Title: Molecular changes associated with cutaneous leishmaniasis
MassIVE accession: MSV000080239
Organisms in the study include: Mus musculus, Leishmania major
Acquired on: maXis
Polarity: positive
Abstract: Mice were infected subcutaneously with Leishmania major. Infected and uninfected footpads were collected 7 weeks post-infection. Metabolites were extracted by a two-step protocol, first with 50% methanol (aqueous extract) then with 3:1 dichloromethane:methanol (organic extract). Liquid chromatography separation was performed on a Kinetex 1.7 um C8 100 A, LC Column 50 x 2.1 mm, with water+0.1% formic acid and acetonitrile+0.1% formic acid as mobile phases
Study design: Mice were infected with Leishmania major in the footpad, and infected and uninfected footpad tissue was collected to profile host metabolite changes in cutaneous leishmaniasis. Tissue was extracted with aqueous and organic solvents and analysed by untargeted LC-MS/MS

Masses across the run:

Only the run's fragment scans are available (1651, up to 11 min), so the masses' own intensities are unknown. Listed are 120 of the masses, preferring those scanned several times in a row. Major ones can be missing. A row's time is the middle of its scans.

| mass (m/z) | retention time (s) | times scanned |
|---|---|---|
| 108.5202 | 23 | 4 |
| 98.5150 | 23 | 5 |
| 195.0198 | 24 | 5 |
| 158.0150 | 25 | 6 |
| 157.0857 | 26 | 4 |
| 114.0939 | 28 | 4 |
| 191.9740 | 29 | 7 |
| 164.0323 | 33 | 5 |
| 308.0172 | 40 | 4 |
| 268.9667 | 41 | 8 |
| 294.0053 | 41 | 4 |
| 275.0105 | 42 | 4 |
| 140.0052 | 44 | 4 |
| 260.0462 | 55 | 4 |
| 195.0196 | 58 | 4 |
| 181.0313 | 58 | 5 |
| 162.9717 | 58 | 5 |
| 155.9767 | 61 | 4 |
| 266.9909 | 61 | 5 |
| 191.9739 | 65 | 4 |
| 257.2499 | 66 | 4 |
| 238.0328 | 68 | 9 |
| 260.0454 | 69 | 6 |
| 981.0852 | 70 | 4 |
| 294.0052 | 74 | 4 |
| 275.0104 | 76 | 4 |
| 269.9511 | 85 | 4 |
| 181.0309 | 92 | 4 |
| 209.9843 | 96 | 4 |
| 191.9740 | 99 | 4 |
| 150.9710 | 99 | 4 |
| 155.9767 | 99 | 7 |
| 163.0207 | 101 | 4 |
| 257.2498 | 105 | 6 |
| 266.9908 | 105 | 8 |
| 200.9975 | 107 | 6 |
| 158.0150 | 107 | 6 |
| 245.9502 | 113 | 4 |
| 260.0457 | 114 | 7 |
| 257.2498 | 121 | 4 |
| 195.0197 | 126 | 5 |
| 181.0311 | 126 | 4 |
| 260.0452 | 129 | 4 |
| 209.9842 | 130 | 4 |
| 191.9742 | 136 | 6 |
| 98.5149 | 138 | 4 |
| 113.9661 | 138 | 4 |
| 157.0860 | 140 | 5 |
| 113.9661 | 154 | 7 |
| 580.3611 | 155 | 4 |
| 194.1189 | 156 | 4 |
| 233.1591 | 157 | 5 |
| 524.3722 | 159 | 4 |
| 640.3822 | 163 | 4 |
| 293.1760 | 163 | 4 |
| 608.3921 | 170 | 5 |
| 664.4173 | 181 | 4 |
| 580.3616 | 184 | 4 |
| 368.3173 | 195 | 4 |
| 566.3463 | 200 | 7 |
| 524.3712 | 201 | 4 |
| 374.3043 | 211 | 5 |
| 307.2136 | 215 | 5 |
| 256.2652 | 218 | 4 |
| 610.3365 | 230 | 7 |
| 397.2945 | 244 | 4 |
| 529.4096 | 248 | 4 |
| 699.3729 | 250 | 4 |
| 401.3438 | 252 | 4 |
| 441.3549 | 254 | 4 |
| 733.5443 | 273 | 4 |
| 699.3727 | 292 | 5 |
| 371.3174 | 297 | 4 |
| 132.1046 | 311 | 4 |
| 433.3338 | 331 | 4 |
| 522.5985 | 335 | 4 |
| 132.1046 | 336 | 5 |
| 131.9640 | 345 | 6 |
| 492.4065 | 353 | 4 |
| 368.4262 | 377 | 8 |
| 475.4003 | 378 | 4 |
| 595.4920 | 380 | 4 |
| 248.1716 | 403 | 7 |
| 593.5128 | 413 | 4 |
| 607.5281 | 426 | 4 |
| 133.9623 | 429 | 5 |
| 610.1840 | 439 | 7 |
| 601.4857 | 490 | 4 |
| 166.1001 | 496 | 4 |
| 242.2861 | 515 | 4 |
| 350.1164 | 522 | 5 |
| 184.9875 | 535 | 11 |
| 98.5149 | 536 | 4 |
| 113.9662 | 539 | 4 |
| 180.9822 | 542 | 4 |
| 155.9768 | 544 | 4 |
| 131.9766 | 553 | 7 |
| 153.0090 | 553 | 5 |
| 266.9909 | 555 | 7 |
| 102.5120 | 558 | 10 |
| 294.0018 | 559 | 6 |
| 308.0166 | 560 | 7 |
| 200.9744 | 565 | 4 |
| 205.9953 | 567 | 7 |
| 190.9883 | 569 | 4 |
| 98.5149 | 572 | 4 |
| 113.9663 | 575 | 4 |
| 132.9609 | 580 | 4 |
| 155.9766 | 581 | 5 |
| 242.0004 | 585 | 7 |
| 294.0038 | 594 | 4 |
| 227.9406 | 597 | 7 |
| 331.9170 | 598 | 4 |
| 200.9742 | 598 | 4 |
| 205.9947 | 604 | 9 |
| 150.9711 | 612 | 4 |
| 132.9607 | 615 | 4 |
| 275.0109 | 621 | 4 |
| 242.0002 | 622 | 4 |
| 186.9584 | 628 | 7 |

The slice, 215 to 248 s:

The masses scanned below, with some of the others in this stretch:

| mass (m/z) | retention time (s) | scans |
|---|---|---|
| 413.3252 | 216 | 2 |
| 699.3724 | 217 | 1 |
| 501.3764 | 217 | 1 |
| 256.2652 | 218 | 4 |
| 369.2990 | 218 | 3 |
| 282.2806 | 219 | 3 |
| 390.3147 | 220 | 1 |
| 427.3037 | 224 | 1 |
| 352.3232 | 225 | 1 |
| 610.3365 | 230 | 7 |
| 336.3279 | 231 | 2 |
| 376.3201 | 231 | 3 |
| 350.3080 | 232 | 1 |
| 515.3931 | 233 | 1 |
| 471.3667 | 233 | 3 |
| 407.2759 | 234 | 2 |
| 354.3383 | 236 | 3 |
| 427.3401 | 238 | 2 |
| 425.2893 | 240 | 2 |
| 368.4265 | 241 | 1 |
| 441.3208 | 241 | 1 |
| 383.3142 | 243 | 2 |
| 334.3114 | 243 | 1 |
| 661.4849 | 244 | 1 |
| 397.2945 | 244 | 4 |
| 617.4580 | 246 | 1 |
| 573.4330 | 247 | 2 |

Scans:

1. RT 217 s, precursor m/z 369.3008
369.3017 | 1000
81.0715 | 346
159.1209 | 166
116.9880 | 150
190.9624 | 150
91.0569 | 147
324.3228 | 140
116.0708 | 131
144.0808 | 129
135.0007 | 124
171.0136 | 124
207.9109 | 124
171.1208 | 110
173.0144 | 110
No confident match or formula.

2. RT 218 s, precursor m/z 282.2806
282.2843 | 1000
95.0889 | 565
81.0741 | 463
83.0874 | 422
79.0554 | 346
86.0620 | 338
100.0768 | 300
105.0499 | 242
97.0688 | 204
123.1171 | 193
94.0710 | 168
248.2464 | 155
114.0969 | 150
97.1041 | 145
Not annotated.

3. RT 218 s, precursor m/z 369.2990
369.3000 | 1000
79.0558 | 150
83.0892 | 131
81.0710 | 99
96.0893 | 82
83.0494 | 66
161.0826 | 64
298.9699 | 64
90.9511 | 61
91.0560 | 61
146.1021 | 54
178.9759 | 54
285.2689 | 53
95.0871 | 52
Unassigned.

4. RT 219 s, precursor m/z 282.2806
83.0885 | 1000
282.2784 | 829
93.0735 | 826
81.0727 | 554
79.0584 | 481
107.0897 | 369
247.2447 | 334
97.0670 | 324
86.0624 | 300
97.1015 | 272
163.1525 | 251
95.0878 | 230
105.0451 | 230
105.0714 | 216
Best ion formula, uncertain: C18H36NO+. This scan alone may not settle the call. Some main peaks are unassigned, so the spectrum may be mixed.

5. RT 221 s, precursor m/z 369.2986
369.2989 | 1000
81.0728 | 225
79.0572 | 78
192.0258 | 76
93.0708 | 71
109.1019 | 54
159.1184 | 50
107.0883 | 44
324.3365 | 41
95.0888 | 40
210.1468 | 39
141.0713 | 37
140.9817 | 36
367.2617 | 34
No confident match or formula.

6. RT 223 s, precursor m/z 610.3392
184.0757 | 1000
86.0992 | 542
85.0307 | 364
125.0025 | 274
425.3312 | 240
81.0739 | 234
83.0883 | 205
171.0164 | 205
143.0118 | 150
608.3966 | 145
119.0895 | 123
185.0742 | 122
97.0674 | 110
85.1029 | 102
Tentatively the lipid PS 22:1;O (C28H52NO11P, [M+H]+). This scan alone may not settle the call.
Peaks:
- 85.1029 C6H13+
- 425.3312 C25H45O5+

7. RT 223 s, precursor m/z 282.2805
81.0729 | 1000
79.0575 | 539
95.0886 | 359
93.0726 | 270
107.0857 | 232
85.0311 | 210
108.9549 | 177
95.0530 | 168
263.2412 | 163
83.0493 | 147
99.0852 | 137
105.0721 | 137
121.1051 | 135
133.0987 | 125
Best ion formula, uncertain: C18H36NO+. This scan alone may not settle the call. Some main peaks are unassigned, so the spectrum may be mixed.

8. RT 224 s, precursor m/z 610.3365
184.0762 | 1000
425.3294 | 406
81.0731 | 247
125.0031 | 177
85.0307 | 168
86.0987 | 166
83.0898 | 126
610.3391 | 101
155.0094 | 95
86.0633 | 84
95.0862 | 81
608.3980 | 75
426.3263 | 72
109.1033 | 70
Tentatively the lipid PS 22:1;O (C28H52NO11P, [M+H]+).
Peaks:
- 95.0862 C7H11+
- 109.1033 C8H13+
- 155.0094 C3H8O5P+
- 184.0762 C12H10NO+
- 425.3294 C25H45O5+
- 610.3391 precursor

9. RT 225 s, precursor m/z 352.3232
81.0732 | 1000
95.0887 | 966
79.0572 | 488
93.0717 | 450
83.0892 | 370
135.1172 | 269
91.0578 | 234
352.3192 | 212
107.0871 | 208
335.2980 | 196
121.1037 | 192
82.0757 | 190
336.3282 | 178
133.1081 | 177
Best ion formula, uncertain: C22H42NO2+. Some main peaks are unassigned, so the spectrum may be mixed.

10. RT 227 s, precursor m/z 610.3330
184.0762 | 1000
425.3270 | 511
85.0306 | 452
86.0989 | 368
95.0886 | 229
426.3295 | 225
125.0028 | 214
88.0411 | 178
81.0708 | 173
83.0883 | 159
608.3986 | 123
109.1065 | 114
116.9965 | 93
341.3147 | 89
Tentatively the lipid PS 22:1;O (C28H52NO11P, [M+H]+). This scan alone may not settle the call.
Peaks:
- 81.0708 C6H9+
- 88.0411 C3H6NO2+
- 184.0762 C12H10NO+
- 425.3270 C25H45O5+

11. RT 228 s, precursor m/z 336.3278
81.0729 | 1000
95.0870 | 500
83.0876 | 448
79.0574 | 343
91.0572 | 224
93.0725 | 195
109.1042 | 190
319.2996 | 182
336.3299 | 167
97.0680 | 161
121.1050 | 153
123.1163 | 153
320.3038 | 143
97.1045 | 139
Best ion formula, uncertain: C22H42NO+. The call may need more than this one scan. Some main peaks are unassigned, so the spectrum may be mixed.

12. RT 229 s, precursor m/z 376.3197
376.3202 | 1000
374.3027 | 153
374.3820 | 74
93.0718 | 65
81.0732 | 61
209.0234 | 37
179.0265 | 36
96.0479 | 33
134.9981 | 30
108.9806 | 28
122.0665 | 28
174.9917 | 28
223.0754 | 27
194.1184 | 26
Not annotated.

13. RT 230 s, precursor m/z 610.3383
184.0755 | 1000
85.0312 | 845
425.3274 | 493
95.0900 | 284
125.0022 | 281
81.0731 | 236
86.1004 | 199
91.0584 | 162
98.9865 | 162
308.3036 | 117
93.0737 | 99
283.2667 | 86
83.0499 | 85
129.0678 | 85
Tentatively the lipid PS 22:1;O (C28H52NO11P, [M+H]+). This scan alone may not settle the call.
Peaks:
- 83.0499 C5H7O+
- 283.2667 C18H35O2+
- 425.3274 C25H45O5+

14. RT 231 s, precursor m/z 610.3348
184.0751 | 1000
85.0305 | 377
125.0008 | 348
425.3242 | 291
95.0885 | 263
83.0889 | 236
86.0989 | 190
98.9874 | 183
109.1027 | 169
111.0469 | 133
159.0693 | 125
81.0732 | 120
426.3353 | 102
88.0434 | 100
Tentatively the lipid PS 22:1;O (C28H52NO11P, [M+H]+). This scan alone may not settle the call.
Peaks:
- 85.0305 C4H5O2+
- 109.1027 C8H13+
- 125.0008 C2H6O4P+
- 425.3242 C25H45O5+
- 426.3353 C21H49NO5P+

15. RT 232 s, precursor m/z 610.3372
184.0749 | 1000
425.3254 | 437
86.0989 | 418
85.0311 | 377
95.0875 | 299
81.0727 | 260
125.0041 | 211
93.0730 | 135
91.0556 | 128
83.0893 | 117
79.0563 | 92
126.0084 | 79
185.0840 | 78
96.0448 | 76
Tentatively the lipid PS 22:1;O (C28H52NO11P, [M+H]+). This scan alone may not settle the call.
Peaks:
- 79.0563 C6H7+
- 91.0556 C7H7+
- 95.0875 C7H11+
- 96.0448 C5H6NO+
- 425.3254 C25H45O5+

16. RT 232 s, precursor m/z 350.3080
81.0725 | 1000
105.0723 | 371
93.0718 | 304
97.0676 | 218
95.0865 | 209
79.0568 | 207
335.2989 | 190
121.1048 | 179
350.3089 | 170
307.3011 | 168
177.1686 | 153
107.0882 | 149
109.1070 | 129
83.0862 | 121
Best ion formula, uncertain: C22H40NO2+. Some main peaks are unassigned, so the spectrum may be mixed.

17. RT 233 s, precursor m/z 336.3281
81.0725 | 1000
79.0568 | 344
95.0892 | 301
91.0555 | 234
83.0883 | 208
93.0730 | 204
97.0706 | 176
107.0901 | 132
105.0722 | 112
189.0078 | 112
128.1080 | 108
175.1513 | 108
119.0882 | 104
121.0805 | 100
No annotation.

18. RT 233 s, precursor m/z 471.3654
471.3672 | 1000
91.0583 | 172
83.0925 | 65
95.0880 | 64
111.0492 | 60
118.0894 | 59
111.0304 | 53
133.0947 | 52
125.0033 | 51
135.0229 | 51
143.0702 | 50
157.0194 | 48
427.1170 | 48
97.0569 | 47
Not annotated.

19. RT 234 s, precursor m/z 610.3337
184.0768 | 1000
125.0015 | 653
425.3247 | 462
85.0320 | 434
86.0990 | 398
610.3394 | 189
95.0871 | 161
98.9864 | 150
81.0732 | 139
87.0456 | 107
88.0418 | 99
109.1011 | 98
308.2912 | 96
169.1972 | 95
Tentatively the lipid PS 22:1;O (C28H52NO11P, [M+H]+). This scan alone may not settle the call.
Peaks:
- 87.0456 C4H7O2+
- 95.0871 C7H11+
- 109.1011 C8H13+
- 125.0015 C2H6O4P+
- 169.1972 C12H25+
- 184.0768 C12H10NO+
- 425.3247 C25H45O5+
- 610.3394 precursor

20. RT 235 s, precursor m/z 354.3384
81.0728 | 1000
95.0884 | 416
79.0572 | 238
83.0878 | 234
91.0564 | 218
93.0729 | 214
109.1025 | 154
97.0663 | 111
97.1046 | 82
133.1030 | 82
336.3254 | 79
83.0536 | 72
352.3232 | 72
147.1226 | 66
Best ion formula, uncertain: C22H44NO2+. This scan alone may not settle the call. Some main peaks are unassigned, so the spectrum may be mixed.

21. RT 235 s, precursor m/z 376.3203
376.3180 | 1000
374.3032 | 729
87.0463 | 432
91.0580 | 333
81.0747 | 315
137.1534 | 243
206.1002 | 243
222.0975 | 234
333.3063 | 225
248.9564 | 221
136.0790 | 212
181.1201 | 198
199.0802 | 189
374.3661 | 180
Best ion formula, uncertain: C22H43NNaO2+. Another ion of the same compound would help confirm this. Some main peaks are unassigned, so the spectrum may be mixed.

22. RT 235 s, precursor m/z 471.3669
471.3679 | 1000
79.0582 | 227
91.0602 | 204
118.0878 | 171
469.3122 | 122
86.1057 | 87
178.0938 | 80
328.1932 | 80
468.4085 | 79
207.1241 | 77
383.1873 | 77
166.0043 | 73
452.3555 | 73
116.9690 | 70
No confident match or formula.

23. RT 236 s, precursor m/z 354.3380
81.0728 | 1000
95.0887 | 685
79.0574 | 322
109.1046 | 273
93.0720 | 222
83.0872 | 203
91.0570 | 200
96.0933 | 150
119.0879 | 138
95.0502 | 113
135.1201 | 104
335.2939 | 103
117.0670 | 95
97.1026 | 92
Best ion formula, uncertain: C22H44NO2+. Some main peaks are unassigned, so the spectrum may be mixed.

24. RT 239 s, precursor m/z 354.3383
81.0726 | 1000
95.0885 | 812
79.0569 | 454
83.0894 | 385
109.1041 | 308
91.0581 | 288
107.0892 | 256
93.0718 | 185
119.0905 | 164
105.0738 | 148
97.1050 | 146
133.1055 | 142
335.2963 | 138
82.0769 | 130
Best ion formula, uncertain: C22H44NO2+. Some main peaks are unassigned, so the spectrum may be mixed.

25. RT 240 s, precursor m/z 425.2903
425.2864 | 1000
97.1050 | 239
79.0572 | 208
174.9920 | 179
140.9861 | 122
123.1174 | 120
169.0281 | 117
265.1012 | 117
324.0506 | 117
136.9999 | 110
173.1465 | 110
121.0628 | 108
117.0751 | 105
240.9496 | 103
Best ion formula, uncertain: C24H41O6+.

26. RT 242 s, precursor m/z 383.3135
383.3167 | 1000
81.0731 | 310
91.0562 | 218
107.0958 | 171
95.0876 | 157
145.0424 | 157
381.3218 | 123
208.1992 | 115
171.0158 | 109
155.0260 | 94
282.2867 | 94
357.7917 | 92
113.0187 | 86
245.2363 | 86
Unknown.

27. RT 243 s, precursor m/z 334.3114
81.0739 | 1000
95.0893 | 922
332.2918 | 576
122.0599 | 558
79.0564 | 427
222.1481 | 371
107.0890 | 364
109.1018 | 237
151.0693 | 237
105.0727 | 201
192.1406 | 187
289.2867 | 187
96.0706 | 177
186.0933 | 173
Unassigned.

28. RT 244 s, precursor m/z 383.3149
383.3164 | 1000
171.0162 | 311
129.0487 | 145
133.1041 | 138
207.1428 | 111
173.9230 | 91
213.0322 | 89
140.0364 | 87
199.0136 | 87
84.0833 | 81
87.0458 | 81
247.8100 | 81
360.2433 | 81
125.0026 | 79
Unassigned.

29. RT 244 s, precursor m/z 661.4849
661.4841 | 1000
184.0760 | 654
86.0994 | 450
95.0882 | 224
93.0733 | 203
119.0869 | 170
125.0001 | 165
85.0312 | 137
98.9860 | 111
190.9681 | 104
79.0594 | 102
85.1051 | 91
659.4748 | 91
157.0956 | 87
Unassigned.

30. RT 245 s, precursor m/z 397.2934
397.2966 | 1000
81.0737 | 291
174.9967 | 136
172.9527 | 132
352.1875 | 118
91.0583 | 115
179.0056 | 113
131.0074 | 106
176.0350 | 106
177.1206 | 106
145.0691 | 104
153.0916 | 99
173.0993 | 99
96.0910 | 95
Unassigned.

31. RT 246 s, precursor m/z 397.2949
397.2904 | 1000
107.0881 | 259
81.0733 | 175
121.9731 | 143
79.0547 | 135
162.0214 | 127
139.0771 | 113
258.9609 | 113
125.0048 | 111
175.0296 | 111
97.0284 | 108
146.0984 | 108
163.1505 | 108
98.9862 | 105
Not annotated.

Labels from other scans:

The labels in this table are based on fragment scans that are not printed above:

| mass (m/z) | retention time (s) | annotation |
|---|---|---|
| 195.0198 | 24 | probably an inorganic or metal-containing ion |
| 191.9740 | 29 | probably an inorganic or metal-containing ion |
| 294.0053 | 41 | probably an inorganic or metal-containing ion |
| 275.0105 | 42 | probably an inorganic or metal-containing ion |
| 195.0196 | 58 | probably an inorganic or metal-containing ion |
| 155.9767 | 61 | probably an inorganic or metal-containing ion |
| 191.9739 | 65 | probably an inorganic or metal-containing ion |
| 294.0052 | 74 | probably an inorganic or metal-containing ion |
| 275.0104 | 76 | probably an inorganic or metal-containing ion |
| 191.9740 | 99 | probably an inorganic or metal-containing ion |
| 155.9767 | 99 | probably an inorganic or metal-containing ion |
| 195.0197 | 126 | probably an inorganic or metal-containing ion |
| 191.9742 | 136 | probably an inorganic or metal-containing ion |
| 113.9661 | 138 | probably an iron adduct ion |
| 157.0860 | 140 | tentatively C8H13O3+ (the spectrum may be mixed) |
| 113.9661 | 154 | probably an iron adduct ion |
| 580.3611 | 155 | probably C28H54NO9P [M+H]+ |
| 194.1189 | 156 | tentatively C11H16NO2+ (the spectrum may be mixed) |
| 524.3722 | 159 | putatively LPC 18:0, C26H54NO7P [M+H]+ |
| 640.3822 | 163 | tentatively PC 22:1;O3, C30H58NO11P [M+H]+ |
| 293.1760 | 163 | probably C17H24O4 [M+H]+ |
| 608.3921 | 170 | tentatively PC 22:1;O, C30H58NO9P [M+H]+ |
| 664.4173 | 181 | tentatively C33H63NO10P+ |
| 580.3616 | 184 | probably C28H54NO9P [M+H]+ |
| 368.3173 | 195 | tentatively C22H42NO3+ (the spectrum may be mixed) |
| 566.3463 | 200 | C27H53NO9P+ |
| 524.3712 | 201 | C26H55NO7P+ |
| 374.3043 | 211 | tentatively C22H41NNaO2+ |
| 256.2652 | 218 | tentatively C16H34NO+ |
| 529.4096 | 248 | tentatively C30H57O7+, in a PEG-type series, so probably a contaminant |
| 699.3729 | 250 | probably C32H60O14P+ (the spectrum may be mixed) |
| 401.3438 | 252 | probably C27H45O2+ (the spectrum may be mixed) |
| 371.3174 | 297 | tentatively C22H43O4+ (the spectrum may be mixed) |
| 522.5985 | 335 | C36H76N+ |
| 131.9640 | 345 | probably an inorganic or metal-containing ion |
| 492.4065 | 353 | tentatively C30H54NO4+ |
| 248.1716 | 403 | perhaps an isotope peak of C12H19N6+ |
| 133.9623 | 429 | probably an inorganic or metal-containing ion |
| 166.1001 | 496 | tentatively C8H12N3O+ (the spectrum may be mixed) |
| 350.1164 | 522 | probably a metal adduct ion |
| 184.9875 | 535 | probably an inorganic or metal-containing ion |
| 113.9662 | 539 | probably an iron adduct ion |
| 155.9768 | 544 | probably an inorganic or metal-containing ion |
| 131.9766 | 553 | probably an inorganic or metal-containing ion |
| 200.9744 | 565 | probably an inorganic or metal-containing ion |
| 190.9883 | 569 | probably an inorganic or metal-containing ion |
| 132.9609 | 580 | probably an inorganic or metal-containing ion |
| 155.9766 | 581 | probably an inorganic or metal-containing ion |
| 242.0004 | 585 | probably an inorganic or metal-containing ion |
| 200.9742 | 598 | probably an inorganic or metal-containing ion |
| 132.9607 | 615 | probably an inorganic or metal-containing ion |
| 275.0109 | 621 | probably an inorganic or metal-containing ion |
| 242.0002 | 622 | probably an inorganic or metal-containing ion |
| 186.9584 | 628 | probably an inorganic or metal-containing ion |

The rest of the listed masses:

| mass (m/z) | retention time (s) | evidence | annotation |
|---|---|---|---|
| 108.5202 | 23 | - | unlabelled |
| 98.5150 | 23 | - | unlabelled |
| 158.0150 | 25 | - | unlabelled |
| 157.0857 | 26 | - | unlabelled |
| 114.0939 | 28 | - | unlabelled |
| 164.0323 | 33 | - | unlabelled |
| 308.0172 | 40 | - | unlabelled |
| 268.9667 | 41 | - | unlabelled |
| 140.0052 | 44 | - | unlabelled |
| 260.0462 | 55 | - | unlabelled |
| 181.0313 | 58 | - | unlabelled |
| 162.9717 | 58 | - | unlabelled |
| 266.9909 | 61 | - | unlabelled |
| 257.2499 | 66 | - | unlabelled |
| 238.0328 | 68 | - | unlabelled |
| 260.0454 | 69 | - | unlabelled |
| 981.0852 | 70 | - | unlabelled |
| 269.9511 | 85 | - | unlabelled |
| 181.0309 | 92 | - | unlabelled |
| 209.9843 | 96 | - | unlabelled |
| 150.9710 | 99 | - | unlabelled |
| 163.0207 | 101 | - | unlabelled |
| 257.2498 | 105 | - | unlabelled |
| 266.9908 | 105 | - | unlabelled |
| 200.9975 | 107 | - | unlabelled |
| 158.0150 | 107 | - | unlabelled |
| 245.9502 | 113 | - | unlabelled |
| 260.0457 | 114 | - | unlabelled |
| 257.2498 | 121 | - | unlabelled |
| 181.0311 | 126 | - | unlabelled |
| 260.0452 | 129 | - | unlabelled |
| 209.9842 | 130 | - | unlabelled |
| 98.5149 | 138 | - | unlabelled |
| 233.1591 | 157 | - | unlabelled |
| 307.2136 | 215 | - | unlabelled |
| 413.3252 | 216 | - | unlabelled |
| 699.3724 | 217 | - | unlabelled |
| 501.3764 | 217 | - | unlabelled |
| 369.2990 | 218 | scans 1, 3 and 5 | unlabelled |
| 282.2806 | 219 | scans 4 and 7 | tentatively C18H36NO+ (the spectrum may be mixed) |
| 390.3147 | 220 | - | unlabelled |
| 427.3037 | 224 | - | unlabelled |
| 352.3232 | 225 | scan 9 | tentatively C22H42NO2+ (the spectrum may be mixed) |
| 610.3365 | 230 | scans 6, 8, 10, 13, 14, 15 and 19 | tentatively PS 22:1;O, C28H52NO11P [M+H]+ |
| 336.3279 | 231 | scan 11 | tentatively C22H42NO+ (the spectrum may be mixed) |
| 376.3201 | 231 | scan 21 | tentatively C22H43NNaO2+ (the spectrum may be mixed) |
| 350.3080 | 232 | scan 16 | tentatively C22H40NO2+ (the spectrum may be mixed) |
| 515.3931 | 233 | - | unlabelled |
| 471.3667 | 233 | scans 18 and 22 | unlabelled |
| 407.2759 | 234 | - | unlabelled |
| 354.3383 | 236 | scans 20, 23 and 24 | tentatively C22H44NO2+ (the spectrum may be mixed) |
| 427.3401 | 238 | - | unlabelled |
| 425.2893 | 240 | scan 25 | tentatively C24H41O6+ |
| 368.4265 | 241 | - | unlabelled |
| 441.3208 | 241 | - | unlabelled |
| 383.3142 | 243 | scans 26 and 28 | unlabelled |
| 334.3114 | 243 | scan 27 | unlabelled |
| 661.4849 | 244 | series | probably a PEG-type polymer or detergent, in a series with steps of C2H4O |
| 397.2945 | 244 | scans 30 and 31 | unlabelled |
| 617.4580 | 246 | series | probably a PEG-type polymer or detergent, in a series with steps of C2H4O |
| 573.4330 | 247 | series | probably a PEG-type polymer or detergent, in a series with steps of C2H4O |
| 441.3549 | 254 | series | probably a PEG-type polymer or detergent, in a series with steps of C2H4O |
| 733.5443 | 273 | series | probably a PEG-type polymer or detergent, in a series with steps of C2H4O |
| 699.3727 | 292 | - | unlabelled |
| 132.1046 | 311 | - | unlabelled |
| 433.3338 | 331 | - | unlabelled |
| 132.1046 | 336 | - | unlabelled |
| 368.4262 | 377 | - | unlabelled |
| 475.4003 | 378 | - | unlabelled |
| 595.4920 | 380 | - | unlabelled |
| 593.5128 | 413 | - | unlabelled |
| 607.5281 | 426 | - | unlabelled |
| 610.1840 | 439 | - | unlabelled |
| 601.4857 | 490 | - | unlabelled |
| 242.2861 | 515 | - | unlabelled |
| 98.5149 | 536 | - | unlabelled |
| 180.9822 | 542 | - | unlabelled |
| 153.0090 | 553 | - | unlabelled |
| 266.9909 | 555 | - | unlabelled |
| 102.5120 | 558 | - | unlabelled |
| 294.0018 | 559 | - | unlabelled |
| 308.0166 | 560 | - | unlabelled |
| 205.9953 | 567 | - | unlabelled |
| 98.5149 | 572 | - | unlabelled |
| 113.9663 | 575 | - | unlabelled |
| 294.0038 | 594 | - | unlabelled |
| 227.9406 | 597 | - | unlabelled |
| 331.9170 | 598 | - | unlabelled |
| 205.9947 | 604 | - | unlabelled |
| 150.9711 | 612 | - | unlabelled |